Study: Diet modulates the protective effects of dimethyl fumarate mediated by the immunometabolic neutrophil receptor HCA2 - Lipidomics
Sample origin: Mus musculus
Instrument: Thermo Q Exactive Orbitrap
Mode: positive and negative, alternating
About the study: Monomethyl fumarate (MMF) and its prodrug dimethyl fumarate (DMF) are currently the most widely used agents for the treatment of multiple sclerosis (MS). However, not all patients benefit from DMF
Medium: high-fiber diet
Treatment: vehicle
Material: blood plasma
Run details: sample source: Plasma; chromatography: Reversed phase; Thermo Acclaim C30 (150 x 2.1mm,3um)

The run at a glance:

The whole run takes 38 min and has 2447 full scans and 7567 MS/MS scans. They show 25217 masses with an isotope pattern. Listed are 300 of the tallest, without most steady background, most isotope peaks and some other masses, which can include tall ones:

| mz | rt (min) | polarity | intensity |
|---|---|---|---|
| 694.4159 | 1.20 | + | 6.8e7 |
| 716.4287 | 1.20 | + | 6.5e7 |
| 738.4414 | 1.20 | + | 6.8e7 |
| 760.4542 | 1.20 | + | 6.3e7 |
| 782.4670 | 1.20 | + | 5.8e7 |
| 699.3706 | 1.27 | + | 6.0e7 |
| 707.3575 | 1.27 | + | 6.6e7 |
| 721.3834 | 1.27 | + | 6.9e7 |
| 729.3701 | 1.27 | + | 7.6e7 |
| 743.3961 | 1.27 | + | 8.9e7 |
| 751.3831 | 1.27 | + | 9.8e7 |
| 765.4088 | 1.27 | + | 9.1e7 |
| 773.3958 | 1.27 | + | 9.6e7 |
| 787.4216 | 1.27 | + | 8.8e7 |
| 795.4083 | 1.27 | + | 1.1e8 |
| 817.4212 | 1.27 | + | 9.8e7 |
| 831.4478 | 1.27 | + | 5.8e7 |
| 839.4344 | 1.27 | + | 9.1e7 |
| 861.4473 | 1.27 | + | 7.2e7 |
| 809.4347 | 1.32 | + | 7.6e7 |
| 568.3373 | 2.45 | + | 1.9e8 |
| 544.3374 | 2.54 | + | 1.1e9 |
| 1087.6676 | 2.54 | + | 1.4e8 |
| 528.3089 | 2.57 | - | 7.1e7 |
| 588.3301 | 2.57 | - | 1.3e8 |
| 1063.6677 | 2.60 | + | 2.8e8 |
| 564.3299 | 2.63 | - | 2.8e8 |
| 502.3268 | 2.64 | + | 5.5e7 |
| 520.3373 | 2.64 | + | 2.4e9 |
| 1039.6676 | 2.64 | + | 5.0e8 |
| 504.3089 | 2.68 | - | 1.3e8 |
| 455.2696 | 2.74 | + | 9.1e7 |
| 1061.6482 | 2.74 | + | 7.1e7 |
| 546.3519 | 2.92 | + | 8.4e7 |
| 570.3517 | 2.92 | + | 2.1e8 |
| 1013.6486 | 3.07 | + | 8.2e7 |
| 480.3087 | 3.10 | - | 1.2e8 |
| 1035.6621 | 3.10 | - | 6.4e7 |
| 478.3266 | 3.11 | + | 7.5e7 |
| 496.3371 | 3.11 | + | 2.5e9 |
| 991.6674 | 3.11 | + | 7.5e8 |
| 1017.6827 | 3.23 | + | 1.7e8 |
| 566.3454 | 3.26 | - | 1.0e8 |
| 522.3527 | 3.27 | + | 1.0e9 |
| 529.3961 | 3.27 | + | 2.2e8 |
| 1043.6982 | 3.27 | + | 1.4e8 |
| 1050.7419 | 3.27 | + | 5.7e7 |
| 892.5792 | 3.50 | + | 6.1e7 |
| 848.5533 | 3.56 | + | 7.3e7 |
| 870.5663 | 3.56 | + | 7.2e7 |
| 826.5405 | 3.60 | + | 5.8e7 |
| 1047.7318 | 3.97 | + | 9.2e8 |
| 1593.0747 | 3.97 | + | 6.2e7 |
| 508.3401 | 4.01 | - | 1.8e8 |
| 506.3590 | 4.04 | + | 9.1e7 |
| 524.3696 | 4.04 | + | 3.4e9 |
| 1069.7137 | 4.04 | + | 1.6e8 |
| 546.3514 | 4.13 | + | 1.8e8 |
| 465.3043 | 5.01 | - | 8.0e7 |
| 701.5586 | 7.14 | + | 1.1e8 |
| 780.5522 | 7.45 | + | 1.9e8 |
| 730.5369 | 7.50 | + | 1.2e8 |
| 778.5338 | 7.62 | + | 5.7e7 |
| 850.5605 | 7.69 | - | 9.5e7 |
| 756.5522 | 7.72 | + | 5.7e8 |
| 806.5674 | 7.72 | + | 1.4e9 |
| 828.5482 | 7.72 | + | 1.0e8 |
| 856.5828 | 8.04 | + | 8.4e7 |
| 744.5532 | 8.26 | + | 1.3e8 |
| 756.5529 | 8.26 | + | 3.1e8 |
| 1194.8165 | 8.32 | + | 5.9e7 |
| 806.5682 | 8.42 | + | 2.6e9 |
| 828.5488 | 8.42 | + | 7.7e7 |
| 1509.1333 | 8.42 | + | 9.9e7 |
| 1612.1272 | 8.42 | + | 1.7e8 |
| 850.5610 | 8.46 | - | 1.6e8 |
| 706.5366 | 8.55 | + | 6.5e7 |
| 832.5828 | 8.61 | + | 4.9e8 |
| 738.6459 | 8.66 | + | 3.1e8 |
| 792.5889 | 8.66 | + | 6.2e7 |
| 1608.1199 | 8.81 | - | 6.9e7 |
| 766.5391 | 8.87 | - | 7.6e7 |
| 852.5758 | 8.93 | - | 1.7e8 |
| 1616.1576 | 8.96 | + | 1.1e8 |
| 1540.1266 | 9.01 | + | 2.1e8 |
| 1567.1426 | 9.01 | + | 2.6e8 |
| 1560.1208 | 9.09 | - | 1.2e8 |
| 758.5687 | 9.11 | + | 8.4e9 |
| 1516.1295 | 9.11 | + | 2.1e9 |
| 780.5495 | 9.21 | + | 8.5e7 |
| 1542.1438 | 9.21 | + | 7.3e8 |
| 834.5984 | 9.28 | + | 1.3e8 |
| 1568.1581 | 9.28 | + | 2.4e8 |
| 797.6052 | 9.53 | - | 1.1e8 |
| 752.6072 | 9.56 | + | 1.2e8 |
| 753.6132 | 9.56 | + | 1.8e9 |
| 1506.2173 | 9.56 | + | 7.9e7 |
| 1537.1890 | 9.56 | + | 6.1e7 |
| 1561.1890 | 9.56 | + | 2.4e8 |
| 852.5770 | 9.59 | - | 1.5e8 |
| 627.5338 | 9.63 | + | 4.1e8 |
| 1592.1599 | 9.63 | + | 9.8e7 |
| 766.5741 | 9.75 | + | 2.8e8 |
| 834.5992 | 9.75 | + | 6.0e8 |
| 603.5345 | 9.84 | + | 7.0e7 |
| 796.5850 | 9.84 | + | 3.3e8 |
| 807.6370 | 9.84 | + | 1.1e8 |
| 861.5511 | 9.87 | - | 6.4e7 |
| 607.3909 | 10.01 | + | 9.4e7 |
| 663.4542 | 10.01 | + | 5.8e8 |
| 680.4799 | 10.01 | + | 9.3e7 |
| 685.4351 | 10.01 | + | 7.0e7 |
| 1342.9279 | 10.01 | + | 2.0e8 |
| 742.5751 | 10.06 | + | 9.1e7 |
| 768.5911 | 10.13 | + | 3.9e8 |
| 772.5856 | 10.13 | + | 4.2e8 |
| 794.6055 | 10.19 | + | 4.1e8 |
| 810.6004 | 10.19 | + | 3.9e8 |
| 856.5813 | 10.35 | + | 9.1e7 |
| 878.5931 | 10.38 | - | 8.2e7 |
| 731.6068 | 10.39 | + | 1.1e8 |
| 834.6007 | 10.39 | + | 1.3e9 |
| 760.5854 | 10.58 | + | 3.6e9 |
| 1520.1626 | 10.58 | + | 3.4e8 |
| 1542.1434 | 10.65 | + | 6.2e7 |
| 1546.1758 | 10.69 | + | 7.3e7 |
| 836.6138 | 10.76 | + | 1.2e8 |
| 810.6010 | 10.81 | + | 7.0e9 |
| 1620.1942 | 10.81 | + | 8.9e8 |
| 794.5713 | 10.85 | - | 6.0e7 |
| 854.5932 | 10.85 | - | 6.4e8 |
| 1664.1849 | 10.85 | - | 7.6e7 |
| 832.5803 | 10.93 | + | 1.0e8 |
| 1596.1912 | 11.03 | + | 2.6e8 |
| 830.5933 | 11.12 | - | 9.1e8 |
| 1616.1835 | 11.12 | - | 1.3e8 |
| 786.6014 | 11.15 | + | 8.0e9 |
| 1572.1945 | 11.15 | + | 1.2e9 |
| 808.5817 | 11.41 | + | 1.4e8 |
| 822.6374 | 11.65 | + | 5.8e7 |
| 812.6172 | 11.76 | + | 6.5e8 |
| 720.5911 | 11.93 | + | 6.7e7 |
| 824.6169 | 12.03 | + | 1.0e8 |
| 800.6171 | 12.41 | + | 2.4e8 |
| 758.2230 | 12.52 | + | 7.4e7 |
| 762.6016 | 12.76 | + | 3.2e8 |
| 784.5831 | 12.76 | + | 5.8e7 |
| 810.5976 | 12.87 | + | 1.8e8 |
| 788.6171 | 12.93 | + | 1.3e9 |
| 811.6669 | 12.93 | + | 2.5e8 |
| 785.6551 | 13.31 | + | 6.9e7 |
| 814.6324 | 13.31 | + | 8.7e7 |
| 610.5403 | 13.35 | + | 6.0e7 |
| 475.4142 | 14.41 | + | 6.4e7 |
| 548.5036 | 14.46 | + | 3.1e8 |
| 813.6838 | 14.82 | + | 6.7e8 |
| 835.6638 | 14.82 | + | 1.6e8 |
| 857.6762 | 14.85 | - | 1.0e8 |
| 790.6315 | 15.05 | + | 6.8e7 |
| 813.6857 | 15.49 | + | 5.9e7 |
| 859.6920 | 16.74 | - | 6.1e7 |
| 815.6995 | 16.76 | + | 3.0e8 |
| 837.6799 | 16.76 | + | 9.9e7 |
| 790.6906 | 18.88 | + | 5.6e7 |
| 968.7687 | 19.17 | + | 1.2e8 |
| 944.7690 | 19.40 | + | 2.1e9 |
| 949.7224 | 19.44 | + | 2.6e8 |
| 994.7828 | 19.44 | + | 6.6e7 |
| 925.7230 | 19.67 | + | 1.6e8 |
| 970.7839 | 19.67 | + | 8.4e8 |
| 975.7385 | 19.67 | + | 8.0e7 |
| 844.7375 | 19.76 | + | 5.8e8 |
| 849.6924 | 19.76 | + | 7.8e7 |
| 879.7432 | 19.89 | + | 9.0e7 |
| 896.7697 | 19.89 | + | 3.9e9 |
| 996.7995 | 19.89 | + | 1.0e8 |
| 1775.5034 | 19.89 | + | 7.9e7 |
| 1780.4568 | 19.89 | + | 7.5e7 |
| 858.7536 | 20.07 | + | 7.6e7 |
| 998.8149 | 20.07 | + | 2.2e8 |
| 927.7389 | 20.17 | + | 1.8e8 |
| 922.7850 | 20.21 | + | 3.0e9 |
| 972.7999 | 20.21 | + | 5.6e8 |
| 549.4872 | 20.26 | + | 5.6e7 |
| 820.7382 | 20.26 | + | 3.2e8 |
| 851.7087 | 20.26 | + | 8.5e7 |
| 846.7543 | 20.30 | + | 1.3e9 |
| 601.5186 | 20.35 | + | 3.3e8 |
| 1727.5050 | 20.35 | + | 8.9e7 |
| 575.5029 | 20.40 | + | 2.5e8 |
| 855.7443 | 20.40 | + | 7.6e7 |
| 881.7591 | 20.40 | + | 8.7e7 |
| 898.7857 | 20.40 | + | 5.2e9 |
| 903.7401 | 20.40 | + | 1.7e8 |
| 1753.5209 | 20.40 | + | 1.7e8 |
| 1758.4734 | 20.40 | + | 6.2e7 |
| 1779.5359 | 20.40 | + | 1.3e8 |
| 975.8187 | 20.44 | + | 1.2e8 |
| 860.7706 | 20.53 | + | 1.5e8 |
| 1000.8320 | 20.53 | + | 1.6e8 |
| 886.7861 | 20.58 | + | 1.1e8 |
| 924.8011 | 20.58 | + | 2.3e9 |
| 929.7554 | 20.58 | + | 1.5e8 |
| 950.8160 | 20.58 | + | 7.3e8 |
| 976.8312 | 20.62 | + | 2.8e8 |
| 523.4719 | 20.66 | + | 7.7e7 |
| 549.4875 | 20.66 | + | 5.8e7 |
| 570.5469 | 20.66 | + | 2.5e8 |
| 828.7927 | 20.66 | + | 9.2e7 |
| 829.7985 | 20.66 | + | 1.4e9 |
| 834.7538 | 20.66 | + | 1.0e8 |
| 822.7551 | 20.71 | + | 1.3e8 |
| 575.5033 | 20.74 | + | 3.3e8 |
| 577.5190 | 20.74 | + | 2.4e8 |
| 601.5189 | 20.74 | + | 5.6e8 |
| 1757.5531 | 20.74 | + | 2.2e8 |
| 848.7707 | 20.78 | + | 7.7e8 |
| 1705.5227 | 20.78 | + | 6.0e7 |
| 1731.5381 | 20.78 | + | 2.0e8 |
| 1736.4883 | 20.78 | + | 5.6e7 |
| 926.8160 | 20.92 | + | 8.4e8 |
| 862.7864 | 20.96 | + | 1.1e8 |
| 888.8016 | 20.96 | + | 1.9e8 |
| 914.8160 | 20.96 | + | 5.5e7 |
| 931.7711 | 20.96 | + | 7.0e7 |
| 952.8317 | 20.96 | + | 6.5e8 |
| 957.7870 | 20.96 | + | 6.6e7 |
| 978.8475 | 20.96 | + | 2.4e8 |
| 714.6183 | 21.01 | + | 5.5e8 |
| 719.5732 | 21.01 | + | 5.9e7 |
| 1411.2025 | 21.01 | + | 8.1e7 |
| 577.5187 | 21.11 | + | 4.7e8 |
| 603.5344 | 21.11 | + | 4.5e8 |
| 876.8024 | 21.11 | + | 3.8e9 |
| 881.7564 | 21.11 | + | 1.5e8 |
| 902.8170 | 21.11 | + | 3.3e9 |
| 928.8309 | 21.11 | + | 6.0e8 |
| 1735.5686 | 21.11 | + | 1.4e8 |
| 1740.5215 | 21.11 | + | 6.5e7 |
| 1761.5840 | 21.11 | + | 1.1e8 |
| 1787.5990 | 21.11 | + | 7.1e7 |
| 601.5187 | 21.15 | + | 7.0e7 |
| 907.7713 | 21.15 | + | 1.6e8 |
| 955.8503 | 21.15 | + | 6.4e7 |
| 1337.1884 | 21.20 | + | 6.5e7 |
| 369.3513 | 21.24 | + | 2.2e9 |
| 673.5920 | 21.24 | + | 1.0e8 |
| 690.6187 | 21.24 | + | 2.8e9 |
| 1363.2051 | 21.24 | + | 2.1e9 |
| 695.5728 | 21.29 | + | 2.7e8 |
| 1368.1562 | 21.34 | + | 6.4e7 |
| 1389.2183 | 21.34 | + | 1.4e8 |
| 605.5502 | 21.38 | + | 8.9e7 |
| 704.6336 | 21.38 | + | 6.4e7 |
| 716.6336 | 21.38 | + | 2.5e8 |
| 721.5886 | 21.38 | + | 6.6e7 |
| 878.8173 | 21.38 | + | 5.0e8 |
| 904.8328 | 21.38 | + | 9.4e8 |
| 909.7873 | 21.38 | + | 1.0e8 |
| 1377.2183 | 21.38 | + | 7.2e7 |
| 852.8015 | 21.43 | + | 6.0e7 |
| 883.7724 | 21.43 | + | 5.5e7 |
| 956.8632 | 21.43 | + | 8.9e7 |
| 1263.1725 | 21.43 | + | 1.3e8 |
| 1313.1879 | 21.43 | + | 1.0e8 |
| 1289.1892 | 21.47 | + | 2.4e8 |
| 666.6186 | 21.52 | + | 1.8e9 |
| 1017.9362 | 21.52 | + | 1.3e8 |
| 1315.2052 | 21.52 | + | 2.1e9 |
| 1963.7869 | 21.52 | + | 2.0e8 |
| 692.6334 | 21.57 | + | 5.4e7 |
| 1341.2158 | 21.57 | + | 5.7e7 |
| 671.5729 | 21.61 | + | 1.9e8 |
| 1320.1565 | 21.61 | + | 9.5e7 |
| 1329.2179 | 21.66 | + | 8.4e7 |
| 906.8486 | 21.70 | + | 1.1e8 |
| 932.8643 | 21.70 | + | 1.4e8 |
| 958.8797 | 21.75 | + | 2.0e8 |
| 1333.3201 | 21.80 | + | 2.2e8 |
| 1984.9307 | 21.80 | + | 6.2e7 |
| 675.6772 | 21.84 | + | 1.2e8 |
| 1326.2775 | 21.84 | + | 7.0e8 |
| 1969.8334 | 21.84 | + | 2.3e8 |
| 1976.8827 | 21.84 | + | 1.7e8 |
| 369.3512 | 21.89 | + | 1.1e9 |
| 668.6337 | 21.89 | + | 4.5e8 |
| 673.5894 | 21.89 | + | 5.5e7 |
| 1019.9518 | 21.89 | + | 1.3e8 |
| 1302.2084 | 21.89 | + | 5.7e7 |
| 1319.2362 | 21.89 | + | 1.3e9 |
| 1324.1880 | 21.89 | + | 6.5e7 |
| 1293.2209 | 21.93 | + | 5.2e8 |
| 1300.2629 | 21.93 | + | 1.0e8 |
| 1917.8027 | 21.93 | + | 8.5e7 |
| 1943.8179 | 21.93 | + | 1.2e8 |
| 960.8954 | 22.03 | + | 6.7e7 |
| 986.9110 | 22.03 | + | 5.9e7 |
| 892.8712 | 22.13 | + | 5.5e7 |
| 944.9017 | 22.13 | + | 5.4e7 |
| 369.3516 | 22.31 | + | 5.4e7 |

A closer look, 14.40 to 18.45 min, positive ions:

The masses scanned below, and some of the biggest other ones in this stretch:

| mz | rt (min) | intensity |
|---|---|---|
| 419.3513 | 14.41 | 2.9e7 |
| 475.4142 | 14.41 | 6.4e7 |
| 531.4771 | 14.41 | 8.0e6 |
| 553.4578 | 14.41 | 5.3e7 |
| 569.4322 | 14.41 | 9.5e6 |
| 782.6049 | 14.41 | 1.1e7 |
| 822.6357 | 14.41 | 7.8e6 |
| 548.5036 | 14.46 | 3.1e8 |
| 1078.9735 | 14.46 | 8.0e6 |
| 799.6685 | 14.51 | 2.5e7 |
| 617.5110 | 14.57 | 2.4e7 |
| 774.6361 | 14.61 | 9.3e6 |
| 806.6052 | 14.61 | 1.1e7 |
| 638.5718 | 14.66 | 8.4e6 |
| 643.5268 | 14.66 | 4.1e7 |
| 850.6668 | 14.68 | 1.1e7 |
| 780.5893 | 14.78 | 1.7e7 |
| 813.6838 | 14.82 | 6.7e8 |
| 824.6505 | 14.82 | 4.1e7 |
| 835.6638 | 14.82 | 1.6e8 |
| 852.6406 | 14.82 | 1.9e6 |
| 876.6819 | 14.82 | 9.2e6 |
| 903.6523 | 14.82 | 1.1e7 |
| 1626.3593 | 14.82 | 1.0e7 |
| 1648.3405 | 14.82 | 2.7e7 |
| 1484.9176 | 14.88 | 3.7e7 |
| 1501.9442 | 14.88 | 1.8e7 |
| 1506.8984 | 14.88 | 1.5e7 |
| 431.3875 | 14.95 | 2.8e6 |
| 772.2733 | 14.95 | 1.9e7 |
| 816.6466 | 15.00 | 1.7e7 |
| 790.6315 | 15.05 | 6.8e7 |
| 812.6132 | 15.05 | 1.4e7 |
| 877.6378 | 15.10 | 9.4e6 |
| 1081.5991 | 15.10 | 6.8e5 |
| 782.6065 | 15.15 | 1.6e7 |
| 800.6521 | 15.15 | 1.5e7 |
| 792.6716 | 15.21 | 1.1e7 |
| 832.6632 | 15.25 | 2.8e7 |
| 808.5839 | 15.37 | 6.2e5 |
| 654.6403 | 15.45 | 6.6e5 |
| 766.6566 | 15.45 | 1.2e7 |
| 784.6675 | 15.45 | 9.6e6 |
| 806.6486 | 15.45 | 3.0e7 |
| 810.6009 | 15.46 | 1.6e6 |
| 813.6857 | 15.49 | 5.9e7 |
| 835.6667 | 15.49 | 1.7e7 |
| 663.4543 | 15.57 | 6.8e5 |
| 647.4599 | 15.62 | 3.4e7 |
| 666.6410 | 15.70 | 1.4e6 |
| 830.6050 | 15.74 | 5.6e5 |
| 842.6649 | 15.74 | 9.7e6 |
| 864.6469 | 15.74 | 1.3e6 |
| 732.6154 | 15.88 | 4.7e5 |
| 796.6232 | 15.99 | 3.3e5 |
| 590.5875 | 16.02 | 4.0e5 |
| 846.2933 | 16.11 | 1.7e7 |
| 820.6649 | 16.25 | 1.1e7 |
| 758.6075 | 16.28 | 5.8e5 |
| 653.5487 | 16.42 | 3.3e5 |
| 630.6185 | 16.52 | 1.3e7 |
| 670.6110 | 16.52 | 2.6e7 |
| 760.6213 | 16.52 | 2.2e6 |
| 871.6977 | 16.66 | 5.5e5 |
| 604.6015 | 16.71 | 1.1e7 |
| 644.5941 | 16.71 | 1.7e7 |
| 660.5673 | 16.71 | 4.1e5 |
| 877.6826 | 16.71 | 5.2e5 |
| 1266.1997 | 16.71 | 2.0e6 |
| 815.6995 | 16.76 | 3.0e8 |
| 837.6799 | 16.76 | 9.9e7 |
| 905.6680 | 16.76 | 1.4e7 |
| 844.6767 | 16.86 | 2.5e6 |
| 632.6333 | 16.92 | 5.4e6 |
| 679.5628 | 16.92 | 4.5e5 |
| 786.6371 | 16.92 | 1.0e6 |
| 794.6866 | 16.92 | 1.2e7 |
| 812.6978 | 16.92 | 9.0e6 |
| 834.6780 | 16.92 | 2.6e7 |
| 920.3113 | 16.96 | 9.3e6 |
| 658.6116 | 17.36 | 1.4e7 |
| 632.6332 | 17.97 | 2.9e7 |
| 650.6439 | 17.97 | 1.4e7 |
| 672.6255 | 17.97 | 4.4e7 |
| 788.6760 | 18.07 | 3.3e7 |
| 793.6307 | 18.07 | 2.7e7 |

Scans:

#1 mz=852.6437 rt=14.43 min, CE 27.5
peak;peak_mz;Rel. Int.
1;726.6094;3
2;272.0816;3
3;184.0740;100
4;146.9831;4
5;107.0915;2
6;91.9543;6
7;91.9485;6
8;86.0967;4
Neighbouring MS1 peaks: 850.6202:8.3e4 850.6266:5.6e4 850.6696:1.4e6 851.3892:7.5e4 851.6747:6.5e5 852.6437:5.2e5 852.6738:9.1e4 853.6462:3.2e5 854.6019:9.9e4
Tentative composition C49H91NO8P+.
Annotated peaks:
  m/z 184.0740 C5H15NO4P+
  m/z 86.0967 C5H12N+

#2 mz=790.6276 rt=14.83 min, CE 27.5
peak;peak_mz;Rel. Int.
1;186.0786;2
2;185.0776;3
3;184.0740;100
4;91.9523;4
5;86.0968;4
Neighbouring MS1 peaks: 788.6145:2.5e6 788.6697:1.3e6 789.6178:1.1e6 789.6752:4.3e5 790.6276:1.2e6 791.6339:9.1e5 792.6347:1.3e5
Level 3: PC 36:0 | C44H88NO8P | [M+H]+.
Annotated peaks:
  m/z 184.0740 C5H15NO4P+

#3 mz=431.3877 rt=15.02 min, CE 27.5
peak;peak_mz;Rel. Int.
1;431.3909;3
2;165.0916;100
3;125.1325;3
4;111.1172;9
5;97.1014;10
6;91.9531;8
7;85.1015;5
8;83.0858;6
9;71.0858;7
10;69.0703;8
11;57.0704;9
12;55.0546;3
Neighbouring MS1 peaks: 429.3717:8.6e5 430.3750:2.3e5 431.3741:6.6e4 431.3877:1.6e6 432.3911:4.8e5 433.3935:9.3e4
[M+H]+ of C29H50O2; a weak lead is alpha-Tocopherol, Cc1c(C)c2c(c(C)c1O)CCC(C)(CCCC(C)CCCC(C)CCCC(C)C)O2 or something close to it. Estimated probability 0.63. Likely class: Prenol lipids.
Annotated peaks:
  m/z 431.3909 precursor
  m/z 165.0916 C10H13O2+
  m/z 111.1172 C8H15+
  m/z 97.1014 C7H13+
  m/z 85.1015 C6H13+
  m/z 83.0858 C6H11+
  m/z 71.0858 C5H11+
  m/z 69.0703 C5H9+
  m/z 57.0704 C4H9+

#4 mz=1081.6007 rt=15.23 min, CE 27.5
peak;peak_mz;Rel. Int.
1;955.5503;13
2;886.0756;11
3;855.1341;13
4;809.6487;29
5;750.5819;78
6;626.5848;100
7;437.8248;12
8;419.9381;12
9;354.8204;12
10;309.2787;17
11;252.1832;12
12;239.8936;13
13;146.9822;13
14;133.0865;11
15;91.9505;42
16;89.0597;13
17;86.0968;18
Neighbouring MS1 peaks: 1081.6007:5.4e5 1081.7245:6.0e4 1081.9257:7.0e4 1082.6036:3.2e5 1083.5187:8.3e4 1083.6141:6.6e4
Fragments with one fitting formula: 89.0597 C4H9O2+, 86.0968 C5H12N+.

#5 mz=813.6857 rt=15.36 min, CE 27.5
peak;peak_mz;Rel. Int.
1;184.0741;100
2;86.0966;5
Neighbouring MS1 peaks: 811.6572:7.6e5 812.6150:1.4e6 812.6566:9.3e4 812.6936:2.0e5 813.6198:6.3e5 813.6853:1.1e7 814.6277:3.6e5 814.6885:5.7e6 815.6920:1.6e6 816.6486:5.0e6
[M+H]+ of SM 42:2;O2, C47H93N2O6P (rule-based lipid annotation).
Annotated peaks:
  m/z 184.0741 C5H15NO4P+
  m/z 86.0966 C5H12N+

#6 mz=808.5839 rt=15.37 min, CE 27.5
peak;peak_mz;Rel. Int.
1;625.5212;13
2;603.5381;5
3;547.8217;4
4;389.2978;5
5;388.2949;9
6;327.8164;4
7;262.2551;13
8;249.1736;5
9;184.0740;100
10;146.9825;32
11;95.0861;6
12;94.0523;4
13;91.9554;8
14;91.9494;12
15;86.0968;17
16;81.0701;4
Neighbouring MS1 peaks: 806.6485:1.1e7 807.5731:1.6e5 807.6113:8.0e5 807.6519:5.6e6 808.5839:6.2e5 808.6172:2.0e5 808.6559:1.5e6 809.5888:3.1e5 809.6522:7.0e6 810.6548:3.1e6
Composition C44H84NNaO8P+; not identified further. Estimated probability 0.92. Likely class: Glycerophospholipids. Another ion of the same compound would help confirm this.
Annotated peaks:
  m/z 388.2949 C19H44NNaO3P+
  m/z 262.2551 C18H32N+
  m/z 146.9825 C2H5NaO4P+
  m/z 95.0861 C7H11+
  m/z 86.0968 C5H12N+
  m/z 81.0701 C6H9+

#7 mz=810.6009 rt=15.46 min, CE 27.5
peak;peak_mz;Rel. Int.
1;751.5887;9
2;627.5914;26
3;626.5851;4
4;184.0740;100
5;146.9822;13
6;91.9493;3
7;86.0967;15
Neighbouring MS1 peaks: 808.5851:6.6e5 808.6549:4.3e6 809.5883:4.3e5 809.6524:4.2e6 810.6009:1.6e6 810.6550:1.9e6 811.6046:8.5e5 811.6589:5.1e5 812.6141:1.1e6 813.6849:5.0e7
Likely formula C46H84NO8P ([M+H]+, ion C46H85NO8P+). Estimated probability 0.96.
Annotated peaks:
  m/z 627.5914 C39H79O5+ (loss of C7H6NO3P)
  m/z 184.0740 C5H15NO4P+
  m/z 86.0967 C5H12N+

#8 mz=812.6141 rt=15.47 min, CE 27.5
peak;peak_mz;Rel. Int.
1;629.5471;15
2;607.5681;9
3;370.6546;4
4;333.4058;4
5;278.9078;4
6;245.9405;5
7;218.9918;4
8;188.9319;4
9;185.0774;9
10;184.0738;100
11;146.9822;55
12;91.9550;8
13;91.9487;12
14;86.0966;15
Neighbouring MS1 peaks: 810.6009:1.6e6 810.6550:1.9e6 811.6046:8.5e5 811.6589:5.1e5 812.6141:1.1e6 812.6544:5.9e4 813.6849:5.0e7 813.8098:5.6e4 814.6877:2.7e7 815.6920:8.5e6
This mass peaks at the same time as that of scan 2, and together they fit one molecule, C44H88NO8P, as [M+H]+ there and [M+Na]+ here. From this scan alone: Likely formula C46H86NO8P ([M+H]+, ion C46H87NO8P+). Estimated probability 0.93. Likely class: Glycerophospholipids.
Annotated peaks:
  m/z 607.5681 C39H75O4+
  m/z 184.0738 C5H15NO4P+
  m/z 86.0966 C5H12N+

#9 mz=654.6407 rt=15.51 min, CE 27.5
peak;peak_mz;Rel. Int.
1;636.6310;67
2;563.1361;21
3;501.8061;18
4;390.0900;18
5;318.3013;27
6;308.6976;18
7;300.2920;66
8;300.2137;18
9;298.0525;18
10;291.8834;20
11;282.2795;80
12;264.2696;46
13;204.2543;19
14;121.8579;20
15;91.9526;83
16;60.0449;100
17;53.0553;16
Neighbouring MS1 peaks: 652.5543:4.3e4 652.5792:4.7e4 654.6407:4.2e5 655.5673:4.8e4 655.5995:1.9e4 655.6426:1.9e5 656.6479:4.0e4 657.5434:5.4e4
Likely formula C41H83NO4 ([M+H]+, ion C41H84NO4+). Estimated probability 0.95. Likely class: Sphingolipids.
Annotated peaks:
  m/z 636.6310 C41H82NO3+ (loss of H2O)
  m/z 318.3013 C18H40NO3+
  m/z 300.2920 C18H38NO2+
  m/z 282.2795 C18H36NO+
  m/z 264.2696 C18H34N+
  m/z 60.0449 C2H6NO+

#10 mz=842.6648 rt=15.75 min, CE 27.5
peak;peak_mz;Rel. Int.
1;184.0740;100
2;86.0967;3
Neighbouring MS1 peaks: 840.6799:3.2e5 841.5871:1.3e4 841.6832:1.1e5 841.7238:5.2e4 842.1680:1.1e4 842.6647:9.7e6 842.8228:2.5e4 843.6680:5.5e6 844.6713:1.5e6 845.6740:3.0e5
Likely formula C48H92NO8P ([M+H]+, ion C48H93NO8P+). Estimated probability 1.00. Likely class: Glycerophospholipids.
Annotated peaks:
  m/z 184.0740 C5H15NO4P+

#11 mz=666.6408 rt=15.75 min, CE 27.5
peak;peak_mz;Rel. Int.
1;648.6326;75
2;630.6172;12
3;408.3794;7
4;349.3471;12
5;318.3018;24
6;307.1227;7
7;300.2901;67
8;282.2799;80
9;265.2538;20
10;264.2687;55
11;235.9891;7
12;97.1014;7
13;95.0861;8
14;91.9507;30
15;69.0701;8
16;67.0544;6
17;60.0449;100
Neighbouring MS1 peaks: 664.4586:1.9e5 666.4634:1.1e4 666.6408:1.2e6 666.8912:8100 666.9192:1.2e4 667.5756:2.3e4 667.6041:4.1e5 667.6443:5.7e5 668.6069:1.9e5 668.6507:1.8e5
Likely formula C42H83NO4 ([M+H]+, ion C42H84NO4+). Estimated probability 0.95. Likely class: Sphingolipids.
Annotated peaks:
  m/z 648.6326 C42H82NO3+ (loss of H2O)
  m/z 630.6172 C42H80NO2+ (loss of 2 H2O)
  m/z 349.3471 C24H45O+
  m/z 318.3018 C18H40NO3+
  m/z 300.2901 C18H38NO2+
  m/z 282.2799 C18H36NO+
  m/z 265.2538 C18H33O+
  m/z 264.2687 C18H34N+
  m/z 97.1014 C7H13+
  m/z 95.0861 C7H11+
  m/z 69.0701 C5H9+
  m/z 67.0544 C5H7+
  m/z 60.0449 C2H6NO+

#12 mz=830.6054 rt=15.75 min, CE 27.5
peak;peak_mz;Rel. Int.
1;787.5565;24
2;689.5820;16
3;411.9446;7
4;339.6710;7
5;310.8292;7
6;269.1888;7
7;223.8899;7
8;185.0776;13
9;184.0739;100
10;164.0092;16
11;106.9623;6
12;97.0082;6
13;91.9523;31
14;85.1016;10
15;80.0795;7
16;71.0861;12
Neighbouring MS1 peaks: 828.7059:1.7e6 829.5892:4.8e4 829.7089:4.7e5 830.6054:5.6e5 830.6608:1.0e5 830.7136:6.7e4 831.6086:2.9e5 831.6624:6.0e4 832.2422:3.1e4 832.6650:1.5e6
Precursor ion composition C49H85NO7P+; no structure assigned.
Annotated peaks:
  m/z 787.5565 C46H78NO7P+•
  m/z 269.1888 C12H30O4P+
  m/z 184.0739 C5H15NO4P+
  m/z 85.1016 C6H13+
  m/z 71.0861 C5H11+

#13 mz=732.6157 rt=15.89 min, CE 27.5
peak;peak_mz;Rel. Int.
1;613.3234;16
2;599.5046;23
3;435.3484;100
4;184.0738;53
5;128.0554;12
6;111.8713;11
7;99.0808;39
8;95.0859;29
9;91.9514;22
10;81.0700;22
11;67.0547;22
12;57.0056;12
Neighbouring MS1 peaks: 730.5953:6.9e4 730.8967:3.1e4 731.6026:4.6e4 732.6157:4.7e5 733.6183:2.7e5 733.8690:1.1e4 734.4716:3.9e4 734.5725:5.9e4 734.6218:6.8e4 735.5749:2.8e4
Level 3: TG 42:4 | C45H78O6 | [M+NH4]+.
Annotated peaks:
  m/z 599.5046 C39H67O4+ (loss of C6H15NO2)
  m/z 435.3484 C27H47O4+
  m/z 99.0808 C6H11O+
  m/z 95.0859 C7H11+
  m/z 81.0700 C6H9+
  m/z 67.0547 C5H7+

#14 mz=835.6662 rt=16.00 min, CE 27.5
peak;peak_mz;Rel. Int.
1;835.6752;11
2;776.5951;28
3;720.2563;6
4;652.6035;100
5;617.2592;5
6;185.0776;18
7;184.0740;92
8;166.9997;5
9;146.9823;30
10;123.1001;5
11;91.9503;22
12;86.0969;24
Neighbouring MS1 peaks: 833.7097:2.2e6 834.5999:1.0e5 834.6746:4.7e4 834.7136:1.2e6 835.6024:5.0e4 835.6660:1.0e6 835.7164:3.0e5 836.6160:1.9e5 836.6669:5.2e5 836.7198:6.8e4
This mass peaks at the same time as that of scan 5, and the two masses fit one molecule, C47H93N2O6P, as [M+H]+ there and [M+Na]+ here. So this ion is probably C47H93N2NaO6P+.
Annotated peaks:
  m/z 835.6752 precursor
  m/z 776.5951 C44H84NNaO6P+ (loss of C3H9N)
  m/z 146.9823 C2H5NaO4P+
  m/z 86.0969 C5H12N+

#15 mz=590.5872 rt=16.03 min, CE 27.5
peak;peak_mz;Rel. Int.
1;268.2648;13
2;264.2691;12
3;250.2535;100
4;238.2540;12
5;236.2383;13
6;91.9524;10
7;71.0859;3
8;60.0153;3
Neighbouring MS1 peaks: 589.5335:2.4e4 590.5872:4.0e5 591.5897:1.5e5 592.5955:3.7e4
Likely formula C39H77NO3 ([M+H-H2O]+, ion C39H76NO2+). Estimated probability 0.97. Likely class: Sphingolipids.
Annotated peaks:
  m/z 268.2648 C17H34NO+
  m/z 264.2691 C18H34N+
  m/z 250.2535 C17H32N+
  m/z 238.2540 C16H32N+
  m/z 236.2383 C16H30N+

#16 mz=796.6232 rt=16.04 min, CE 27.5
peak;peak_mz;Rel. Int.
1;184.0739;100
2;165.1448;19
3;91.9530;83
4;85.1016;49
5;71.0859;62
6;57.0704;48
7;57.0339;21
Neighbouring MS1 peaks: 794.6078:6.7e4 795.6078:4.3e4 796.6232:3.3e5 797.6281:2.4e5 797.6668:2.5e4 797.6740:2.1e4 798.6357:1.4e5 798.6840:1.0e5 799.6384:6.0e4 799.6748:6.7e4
[M+H]+ of PC O-38:4, C46H86NO7P (rule-based lipid annotation).
Annotated peaks:
  m/z 184.0739 C5H15NO4P+
  m/z 85.1016 C6H13+
  m/z 71.0859 C5H11+
  m/z 57.0704 C4H9+
  m/z 57.0339 C3H5O+

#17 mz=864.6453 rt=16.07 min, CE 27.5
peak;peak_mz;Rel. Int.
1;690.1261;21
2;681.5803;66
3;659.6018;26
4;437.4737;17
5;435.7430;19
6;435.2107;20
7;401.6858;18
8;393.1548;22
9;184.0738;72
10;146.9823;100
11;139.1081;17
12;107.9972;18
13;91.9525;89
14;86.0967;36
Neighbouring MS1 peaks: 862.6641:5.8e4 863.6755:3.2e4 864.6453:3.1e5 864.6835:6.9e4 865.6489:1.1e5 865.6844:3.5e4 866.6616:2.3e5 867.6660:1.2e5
This mass peaks at the same time as that of scan 10, and together they fit one molecule, C48H92NO8P, as [M+H]+ there and [M+Na]+ here. [M+Na]+ of PC 40:2, C48H92NO8P. Another ion of the same compound would help confirm this. Estimated probability 0.92.
Annotated peaks:
  m/z 437.4737 C30H61O+
  m/z 146.9823 C2H5NaO4P+
  m/z 86.0967 C5H12N+

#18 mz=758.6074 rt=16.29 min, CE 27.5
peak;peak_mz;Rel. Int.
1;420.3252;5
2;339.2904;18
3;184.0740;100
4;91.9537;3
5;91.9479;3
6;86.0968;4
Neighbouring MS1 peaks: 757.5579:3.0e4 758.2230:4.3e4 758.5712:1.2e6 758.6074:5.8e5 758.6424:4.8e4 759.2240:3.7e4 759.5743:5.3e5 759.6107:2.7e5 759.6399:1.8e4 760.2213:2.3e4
Composition C43H85NO7P+; not identified further. Estimated probability 0.99. Likely class: Glycerophospholipids.
Annotated peaks:
  m/z 420.3252 C22H47NO4P+
  m/z 339.2904 C21H39O3+
  m/z 184.0740 C5H15NO4P+
  m/z 86.0968 C5H12N+

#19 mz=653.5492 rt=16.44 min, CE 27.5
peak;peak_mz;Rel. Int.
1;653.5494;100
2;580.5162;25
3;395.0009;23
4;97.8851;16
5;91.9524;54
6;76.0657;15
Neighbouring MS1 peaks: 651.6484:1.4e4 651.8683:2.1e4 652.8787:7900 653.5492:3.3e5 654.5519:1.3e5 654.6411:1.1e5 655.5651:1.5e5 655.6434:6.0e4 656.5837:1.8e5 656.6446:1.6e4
Likely inorganic or metal-containing ion. Estimated probability 0.65.

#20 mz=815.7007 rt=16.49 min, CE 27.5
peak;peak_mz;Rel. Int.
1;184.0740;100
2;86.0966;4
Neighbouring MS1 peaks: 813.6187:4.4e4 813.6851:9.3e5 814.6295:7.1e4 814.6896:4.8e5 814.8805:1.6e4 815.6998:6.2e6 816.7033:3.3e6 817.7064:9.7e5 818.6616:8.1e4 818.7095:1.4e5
Composition C47H96N2O6P+; not identified further. Estimated probability 1.00. Likely class: Sphingolipids.
Annotated peaks:
  m/z 184.0740 C5H15NO4P+

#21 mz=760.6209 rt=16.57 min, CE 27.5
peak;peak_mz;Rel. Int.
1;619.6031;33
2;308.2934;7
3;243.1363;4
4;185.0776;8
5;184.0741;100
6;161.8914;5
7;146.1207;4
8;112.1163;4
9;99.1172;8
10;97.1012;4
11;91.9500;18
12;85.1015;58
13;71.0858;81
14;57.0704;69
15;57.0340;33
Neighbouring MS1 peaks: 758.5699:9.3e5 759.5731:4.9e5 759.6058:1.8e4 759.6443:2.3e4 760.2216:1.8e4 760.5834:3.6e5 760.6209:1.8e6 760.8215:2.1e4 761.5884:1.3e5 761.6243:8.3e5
Composition C43H87NO7P+; not identified further. Estimated probability 0.98. Likely class: Glycerophospholipids.
Annotated peaks:
  m/z 619.6031 C41H79O3+ (loss of C2H8NO4P)
  m/z 243.1363 C9H24O5P+
  m/z 184.0741 C5H15NO4P+
  m/z 99.1172 C7H15+
  m/z 97.1012 C7H13+
  m/z 85.1015 C6H13+
  m/z 71.0858 C5H11+
  m/z 57.0704 C4H9+
  m/z 57.0340 C3H5O+

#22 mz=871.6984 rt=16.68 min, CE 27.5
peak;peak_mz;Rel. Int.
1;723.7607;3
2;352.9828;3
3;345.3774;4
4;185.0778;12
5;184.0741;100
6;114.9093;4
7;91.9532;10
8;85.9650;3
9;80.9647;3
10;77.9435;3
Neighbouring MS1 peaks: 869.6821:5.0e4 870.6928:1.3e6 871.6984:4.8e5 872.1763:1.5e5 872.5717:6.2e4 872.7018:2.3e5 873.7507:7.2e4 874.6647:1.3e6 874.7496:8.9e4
[M+H]+ of PC 42:2, C50H96NO8P. What was isolated is the M+1 isotope of that ion. Estimated probability 0.93.

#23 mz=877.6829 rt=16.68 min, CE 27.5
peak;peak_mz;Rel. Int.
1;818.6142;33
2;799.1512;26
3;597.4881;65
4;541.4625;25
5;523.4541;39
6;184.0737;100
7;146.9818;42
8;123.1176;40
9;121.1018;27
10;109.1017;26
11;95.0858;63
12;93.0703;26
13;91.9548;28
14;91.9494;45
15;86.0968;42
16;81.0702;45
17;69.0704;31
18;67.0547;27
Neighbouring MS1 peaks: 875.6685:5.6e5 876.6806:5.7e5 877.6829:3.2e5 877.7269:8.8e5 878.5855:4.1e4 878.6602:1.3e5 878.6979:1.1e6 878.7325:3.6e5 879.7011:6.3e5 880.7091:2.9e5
Neutral losses: C3H9N to 818.6142. Fragments with one fitting formula: 123.1176 C9H15+, 121.1018 C9H13+, 109.1017 C8H13+, 95.0858 C7H11+, 93.0703 C7H9+, 86.0968 C5H12N+, 81.0702 C6H9+, 69.0704 C5H9+, 67.0547 C5H7+. The spectrum may be mixed.

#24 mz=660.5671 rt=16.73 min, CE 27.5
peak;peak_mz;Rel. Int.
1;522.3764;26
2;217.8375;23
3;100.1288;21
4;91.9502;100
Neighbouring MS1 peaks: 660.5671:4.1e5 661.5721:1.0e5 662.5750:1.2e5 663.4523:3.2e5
Likely inorganic or metal-containing ion. Estimated probability 0.65.

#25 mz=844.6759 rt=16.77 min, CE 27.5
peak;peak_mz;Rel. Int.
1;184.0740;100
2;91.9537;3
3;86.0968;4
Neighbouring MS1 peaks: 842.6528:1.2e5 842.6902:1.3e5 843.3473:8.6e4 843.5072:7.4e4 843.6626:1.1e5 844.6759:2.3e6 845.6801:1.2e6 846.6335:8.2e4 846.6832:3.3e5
Likely formula C48H94NO8P ([M+H]+, ion C48H95NO8P+). Estimated probability 1.00. Likely class: Glycerophospholipids.
Annotated peaks:
  m/z 184.0740 C5H15NO4P+

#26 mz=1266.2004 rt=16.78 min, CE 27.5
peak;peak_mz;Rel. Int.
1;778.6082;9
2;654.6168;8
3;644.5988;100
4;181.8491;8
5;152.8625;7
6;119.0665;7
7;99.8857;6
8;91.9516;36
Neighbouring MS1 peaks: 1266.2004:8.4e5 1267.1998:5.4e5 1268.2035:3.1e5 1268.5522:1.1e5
Tentative composition C80H158N2NaO6+. Another ion of the same compound would help confirm this. Much of the strong signal is not assigned to this ion.

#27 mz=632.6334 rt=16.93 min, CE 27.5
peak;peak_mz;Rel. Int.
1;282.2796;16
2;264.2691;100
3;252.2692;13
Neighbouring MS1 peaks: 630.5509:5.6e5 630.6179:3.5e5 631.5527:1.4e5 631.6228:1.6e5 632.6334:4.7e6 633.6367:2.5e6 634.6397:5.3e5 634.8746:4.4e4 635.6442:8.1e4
Composition C42H82NO2+; not identified further. Estimated probability 1.00. Likely class: Sphingolipids.
Annotated peaks:
  m/z 282.2796 C18H36NO+
  m/z 264.2691 C18H34N+
  m/z 252.2692 C17H34N+

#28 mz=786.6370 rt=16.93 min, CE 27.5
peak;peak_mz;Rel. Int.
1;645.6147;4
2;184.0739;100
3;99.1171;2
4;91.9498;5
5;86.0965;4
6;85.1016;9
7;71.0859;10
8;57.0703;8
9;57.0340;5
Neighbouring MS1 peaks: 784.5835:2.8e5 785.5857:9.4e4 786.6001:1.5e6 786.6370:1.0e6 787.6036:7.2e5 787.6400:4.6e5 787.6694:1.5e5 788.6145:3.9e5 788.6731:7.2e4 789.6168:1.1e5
[M+H]+ of PE O-40:2, C45H88NO7P. Estimated probability 0.97.
Annotated peaks:
  m/z 184.0739 C5H15NO4P+
  m/z 85.1016 C6H13+
  m/z 71.0859 C5H11+
  m/z 57.0703 C4H9+
  m/z 57.0340 C3H5O+

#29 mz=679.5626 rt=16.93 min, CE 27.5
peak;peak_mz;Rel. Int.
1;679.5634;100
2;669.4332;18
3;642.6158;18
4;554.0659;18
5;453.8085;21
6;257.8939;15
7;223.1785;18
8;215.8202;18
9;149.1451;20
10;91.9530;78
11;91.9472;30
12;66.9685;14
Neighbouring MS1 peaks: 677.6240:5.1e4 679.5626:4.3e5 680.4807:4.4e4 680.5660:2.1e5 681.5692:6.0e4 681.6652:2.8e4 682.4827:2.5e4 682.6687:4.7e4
Likely inorganic or metal-containing ion. Estimated probability 0.65.

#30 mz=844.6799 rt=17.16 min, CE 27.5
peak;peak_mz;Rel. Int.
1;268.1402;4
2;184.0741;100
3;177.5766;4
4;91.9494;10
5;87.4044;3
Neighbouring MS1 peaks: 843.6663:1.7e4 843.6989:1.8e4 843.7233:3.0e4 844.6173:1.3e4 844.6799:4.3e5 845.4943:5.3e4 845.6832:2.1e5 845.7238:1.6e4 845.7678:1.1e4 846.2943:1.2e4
Likely formula C48H94NO8P ([M+H]+, ion C48H95NO8P+). Estimated probability 0.84. Likely class: Glycerophospholipids.
Annotated peaks:
  m/z 184.0741 C5H15NO4P+

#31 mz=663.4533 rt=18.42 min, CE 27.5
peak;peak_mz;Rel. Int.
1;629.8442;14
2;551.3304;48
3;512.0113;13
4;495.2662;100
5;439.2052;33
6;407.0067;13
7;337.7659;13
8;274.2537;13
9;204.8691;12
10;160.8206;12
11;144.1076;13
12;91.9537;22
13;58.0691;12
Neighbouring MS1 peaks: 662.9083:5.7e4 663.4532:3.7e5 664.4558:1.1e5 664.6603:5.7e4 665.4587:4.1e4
[M+H]+ of C42H63O4P; best candidate, uncertain: Tris(2,4-di-tert-butylphenyl)phosphate, CC(C)(C)c1ccc(OP(=O)(Oc2ccc(C(C)(C)C)cc2C(C)(C)C)Oc2ccc(C(C)(C)C)cc2C(C)(C)C)c(C(C)(C)C)c1. Estimated probability 0.69. Likely class: Organic phosphoric acids and derivatives. A better scan would help confirm this.
Structure candidates for C42H63O4P [M+H]+, most likely first:
  69% Tris(2,4-di-tert-butylphenyl)phosphate, CC(C)(C)c1ccc(OP(=O)(Oc2ccc(C(C)(C)C)cc2C(C)(C)C)Oc2ccc(C(C)(C)C)cc2C(C)(C)C)c(C(C)(C)C)c1
  31% not listed
Annotated peaks:
  m/z 551.3304 C34H48O4P+ (loss of C8H16)
  m/z 495.2662 C30H40O4P+ (loss of C12H24)
  m/z 439.2052 C26H32O4P+

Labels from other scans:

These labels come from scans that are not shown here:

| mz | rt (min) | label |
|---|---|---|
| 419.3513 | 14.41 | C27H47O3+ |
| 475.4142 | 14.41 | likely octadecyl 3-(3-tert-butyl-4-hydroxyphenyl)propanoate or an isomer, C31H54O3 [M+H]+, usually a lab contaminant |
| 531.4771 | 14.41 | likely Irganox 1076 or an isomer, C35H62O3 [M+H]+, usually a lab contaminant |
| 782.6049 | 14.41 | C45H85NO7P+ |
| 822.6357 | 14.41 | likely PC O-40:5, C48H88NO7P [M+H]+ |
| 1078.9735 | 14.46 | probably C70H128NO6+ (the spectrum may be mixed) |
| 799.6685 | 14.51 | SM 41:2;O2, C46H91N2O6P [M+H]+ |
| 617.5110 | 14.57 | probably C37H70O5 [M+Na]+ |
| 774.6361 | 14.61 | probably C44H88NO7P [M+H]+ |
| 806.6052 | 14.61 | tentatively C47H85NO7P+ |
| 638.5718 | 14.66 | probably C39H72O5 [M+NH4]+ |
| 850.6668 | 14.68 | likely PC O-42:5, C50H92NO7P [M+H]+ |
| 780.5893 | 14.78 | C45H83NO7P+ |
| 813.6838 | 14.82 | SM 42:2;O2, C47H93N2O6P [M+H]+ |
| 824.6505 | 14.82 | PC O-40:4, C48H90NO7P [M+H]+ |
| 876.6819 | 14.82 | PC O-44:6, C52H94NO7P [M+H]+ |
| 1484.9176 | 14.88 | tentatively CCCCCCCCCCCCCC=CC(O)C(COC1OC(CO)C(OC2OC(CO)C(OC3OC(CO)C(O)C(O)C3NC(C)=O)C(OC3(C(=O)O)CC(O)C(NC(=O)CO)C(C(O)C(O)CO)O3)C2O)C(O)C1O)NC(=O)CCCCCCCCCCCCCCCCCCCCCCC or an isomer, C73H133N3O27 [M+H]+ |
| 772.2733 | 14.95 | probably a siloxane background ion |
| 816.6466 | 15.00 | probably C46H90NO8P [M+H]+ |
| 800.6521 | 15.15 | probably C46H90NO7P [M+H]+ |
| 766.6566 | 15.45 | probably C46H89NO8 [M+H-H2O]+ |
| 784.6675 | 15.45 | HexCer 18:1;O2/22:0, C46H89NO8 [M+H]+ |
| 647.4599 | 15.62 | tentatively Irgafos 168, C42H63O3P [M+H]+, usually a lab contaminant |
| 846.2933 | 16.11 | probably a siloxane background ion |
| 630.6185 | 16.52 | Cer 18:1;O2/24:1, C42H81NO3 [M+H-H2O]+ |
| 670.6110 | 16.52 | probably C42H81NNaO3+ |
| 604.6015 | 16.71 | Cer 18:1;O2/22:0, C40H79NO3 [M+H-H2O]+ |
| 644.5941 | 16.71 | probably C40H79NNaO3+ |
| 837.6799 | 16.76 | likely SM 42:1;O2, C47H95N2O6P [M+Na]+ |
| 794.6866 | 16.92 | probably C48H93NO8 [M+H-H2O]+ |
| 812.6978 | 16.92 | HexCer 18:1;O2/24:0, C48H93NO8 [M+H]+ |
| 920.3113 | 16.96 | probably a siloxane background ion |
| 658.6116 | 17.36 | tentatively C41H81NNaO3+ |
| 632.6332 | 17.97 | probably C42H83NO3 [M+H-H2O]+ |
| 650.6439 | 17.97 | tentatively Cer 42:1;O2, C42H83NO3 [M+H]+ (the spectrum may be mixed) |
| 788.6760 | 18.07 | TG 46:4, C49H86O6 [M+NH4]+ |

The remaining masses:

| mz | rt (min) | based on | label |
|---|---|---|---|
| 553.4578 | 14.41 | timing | probably [M+Na]+ of the molecule that gives 531.4771 (likely Irganox 1076 or an isomer), usually a lab contaminant |
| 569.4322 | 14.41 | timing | probably [M+K]+ of the molecule that gives 531.4771 (likely Irganox 1076 or an isomer), usually a lab contaminant |
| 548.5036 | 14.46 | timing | probably [M+NH4]+ of the molecule that gives 531.4771 (likely Irganox 1076 or an isomer), usually a lab contaminant |
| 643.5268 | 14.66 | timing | probably [M+Na]+ of the molecule that gives 638.5718 (C39H72O5) |
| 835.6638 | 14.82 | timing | probably [M+Na]+ of the molecule that gives 813.6838 (SM 42:2;O2) |
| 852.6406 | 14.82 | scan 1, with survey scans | probably an isotope peak of 851.6361, and not the ion that its scan alone suggests |
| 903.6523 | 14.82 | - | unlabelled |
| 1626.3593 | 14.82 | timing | probably [2M+H]+ of the molecule that gives 813.6838 (SM 42:2;O2) |
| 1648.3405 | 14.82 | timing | probably [2M+Na]+ of the molecule that gives 813.6838 (SM 42:2;O2) |
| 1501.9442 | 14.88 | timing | probably [M+NH4]+ of the molecule that gives 1484.9176 (C73H133N3O27) |
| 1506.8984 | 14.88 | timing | probably [M+Na]+ of the molecule that gives 1484.9176 (C73H133N3O27) |
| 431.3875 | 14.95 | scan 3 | tentatively alpha-Tocopherol or an isomer, C29H50O2 [M+H]+ |
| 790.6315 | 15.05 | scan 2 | PC 36:0, C44H88NO8P [M+H]+ |
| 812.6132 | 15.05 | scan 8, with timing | probably C46H86NO8P [M+H]+, though it may just be [M+Na]+ of the molecule that gives 790.6315 (PC 36:0) |
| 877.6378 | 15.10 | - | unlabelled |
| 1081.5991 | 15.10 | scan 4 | unlabelled |
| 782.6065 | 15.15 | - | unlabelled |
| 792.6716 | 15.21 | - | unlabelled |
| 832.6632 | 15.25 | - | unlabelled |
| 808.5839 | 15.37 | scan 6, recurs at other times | probably C44H84NNaO8P+ (perhaps background, or a peak's tail) |
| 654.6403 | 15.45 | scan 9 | probably C41H83NO4 [M+H]+ |
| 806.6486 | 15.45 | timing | probably [M+Na]+ of the molecule that gives 784.6675 (HexCer 18:1;O2/22:0) |
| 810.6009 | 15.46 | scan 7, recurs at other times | probably C46H84NO8P [M+H]+ (perhaps background, or a peak's tail) |
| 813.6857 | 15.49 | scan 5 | SM 42:2;O2, C47H93N2O6P [M+H]+ |
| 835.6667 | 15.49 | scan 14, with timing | probably [M+Na]+ of the molecule that gives 813.6857 (SM 42:2;O2) |
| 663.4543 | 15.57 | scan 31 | tentatively Tris(2,4-di-tert-butylphenyl)phosphate, C42H63O4P [M+H]+, usually a lab contaminant |
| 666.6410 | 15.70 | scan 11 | probably C42H83NO4 [M+H]+ |
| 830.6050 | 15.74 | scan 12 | C49H85NO7P+ |
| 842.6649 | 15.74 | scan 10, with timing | probably [M+H]+ of the molecule that gives 864.6469 (likely PC 40:2) |
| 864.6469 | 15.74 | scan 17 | likely PC 40:2, C48H92NO8P [M+Na]+ |
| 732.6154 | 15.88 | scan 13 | TG 42:4, C45H78O6 [M+NH4]+ |
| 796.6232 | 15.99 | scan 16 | PC O-38:4, C46H86NO7P [M+H]+ |
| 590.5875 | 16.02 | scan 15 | probably C39H77NO3 [M+H-H2O]+ |
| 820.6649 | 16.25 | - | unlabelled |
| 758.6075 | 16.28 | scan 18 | C43H85NO7P+ |
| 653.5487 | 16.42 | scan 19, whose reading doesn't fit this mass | unlabelled |
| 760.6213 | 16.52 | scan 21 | C43H87NO7P+ |
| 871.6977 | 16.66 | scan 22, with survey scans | probably an isotope peak of 870.6925 |
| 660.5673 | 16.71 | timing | probably [M+K]+ of the molecule that gives 644.5941 (C40H79NO3) |
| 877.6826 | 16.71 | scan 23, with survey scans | probably an isotope peak of 876.6804 |
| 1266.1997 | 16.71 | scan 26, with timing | probably [2M+Na]+ of the molecule that gives 604.6015 (Cer 18:1;O2/22:0) |
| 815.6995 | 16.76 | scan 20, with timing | probably [M+H]+ of the molecule that gives 837.6799 (likely SM 42:1;O2) |
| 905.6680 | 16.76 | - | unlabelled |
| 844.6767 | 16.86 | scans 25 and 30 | probably C48H94NO8P [M+H]+ |
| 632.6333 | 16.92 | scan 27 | C42H82NO2+ |
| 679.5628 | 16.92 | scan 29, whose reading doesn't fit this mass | unlabelled |
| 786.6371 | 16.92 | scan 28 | PE O-40:2, C45H88NO7P [M+H]+ |
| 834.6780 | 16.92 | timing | probably [M+Na]+ of the molecule that gives 812.6978 (HexCer 18:1;O2/24:0) |
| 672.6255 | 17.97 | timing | probably [M+Na]+ of the molecule that gives 650.6439 (tentatively Cer 42:1;O2) |
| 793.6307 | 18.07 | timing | probably [M+Na]+ of the molecule that gives 788.6760 (TG 46:4) |

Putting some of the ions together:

- At 14.41 min, 4 masses probably come from one molecule, likely Irganox 1076 or an isomer (C35H62O3), usually a lab contaminant: 531.4771 [M+H]+, 553.4578 [M+Na]+, 548.5036 [M+NH4]+ and 569.4322 [M+K]+.
- At 14.66 min, 2 masses probably come from one molecule, C39H72O5: 638.5718 [M+NH4]+ and 643.5268 [M+Na]+.
- At 14.82 min, 4 masses probably come from one molecule, SM 42:2;O2 (C47H93N2O6P): 813.6838 [M+H]+, 835.6638 [M+Na]+, 1626.3593 [2M+H]+ and 1648.3405 [2M+Na]+.
- At 14.88 min, 3 masses probably come from one molecule, tentatively CCCCCCCCCCCCCC=CC(O)C(COC1OC(CO)C(OC2OC(CO)C(OC3OC(CO)C(O)C(O)C3NC(C)=O)C(OC3(C(=O)O)CC(O)C(NC(=O)CO)C(C(O)C(O)CO)O3)C2O)C(O)C1O)NC(=O)CCCCCCCCCCCCCCCCCCCCCCC or an isomer (C73H133N3O27): 1484.9176 [M+H]+, 1506.8984 [M+Na]+ and 1501.9442 [M+NH4]+.
- At 15.45 min, 2 masses probably come from one molecule, HexCer 18:1;O2/22:0 (C46H89NO8): 784.6675 [M+H]+ and 806.6486 [M+Na]+.
- At 15.49 min, 2 masses probably come from one molecule, SM 42:2;O2 (C47H93N2O6P): 813.6857 [M+H]+ and 835.6667 [M+Na]+.
- At 15.74 min, 2 masses probably come from one molecule, likely PC 40:2 (C48H92NO8P): 864.6469 [M+Na]+ and 842.6649 [M+H]+.
- At 16.71 min, 2 masses probably come from one molecule, Cer 18:1;O2/22:0 (C40H79NO3): 604.6015 [M+H-H2O]+ and 1266.1997 [2M+Na]+.
- At 16.71 min, 2 masses probably come from one molecule, C40H79NO3: 644.5941 [M+Na]+ and 660.5673 [M+K]+.
- At 16.76 min, 2 masses probably come from one molecule, likely SM 42:1;O2 (C47H95N2O6P): 837.6799 [M+Na]+ and 815.6995 [M+H]+.
- At 16.92 min, 2 masses probably come from one molecule, HexCer 18:1;O2/24:0 (C48H93NO8): 812.6978 [M+H]+ and 834.6780 [M+Na]+.
- At 17.97 min, 2 masses probably come from one molecule, tentatively Cer 42:1;O2 (C42H83NO3): 650.6439 [M+H]+ and 672.6255 [M+Na]+.
- At 18.07 min, 2 masses probably come from one molecule, TG 46:4 (C49H86O6): 788.6760 [M+NH4]+ and 793.6307 [M+Na]+.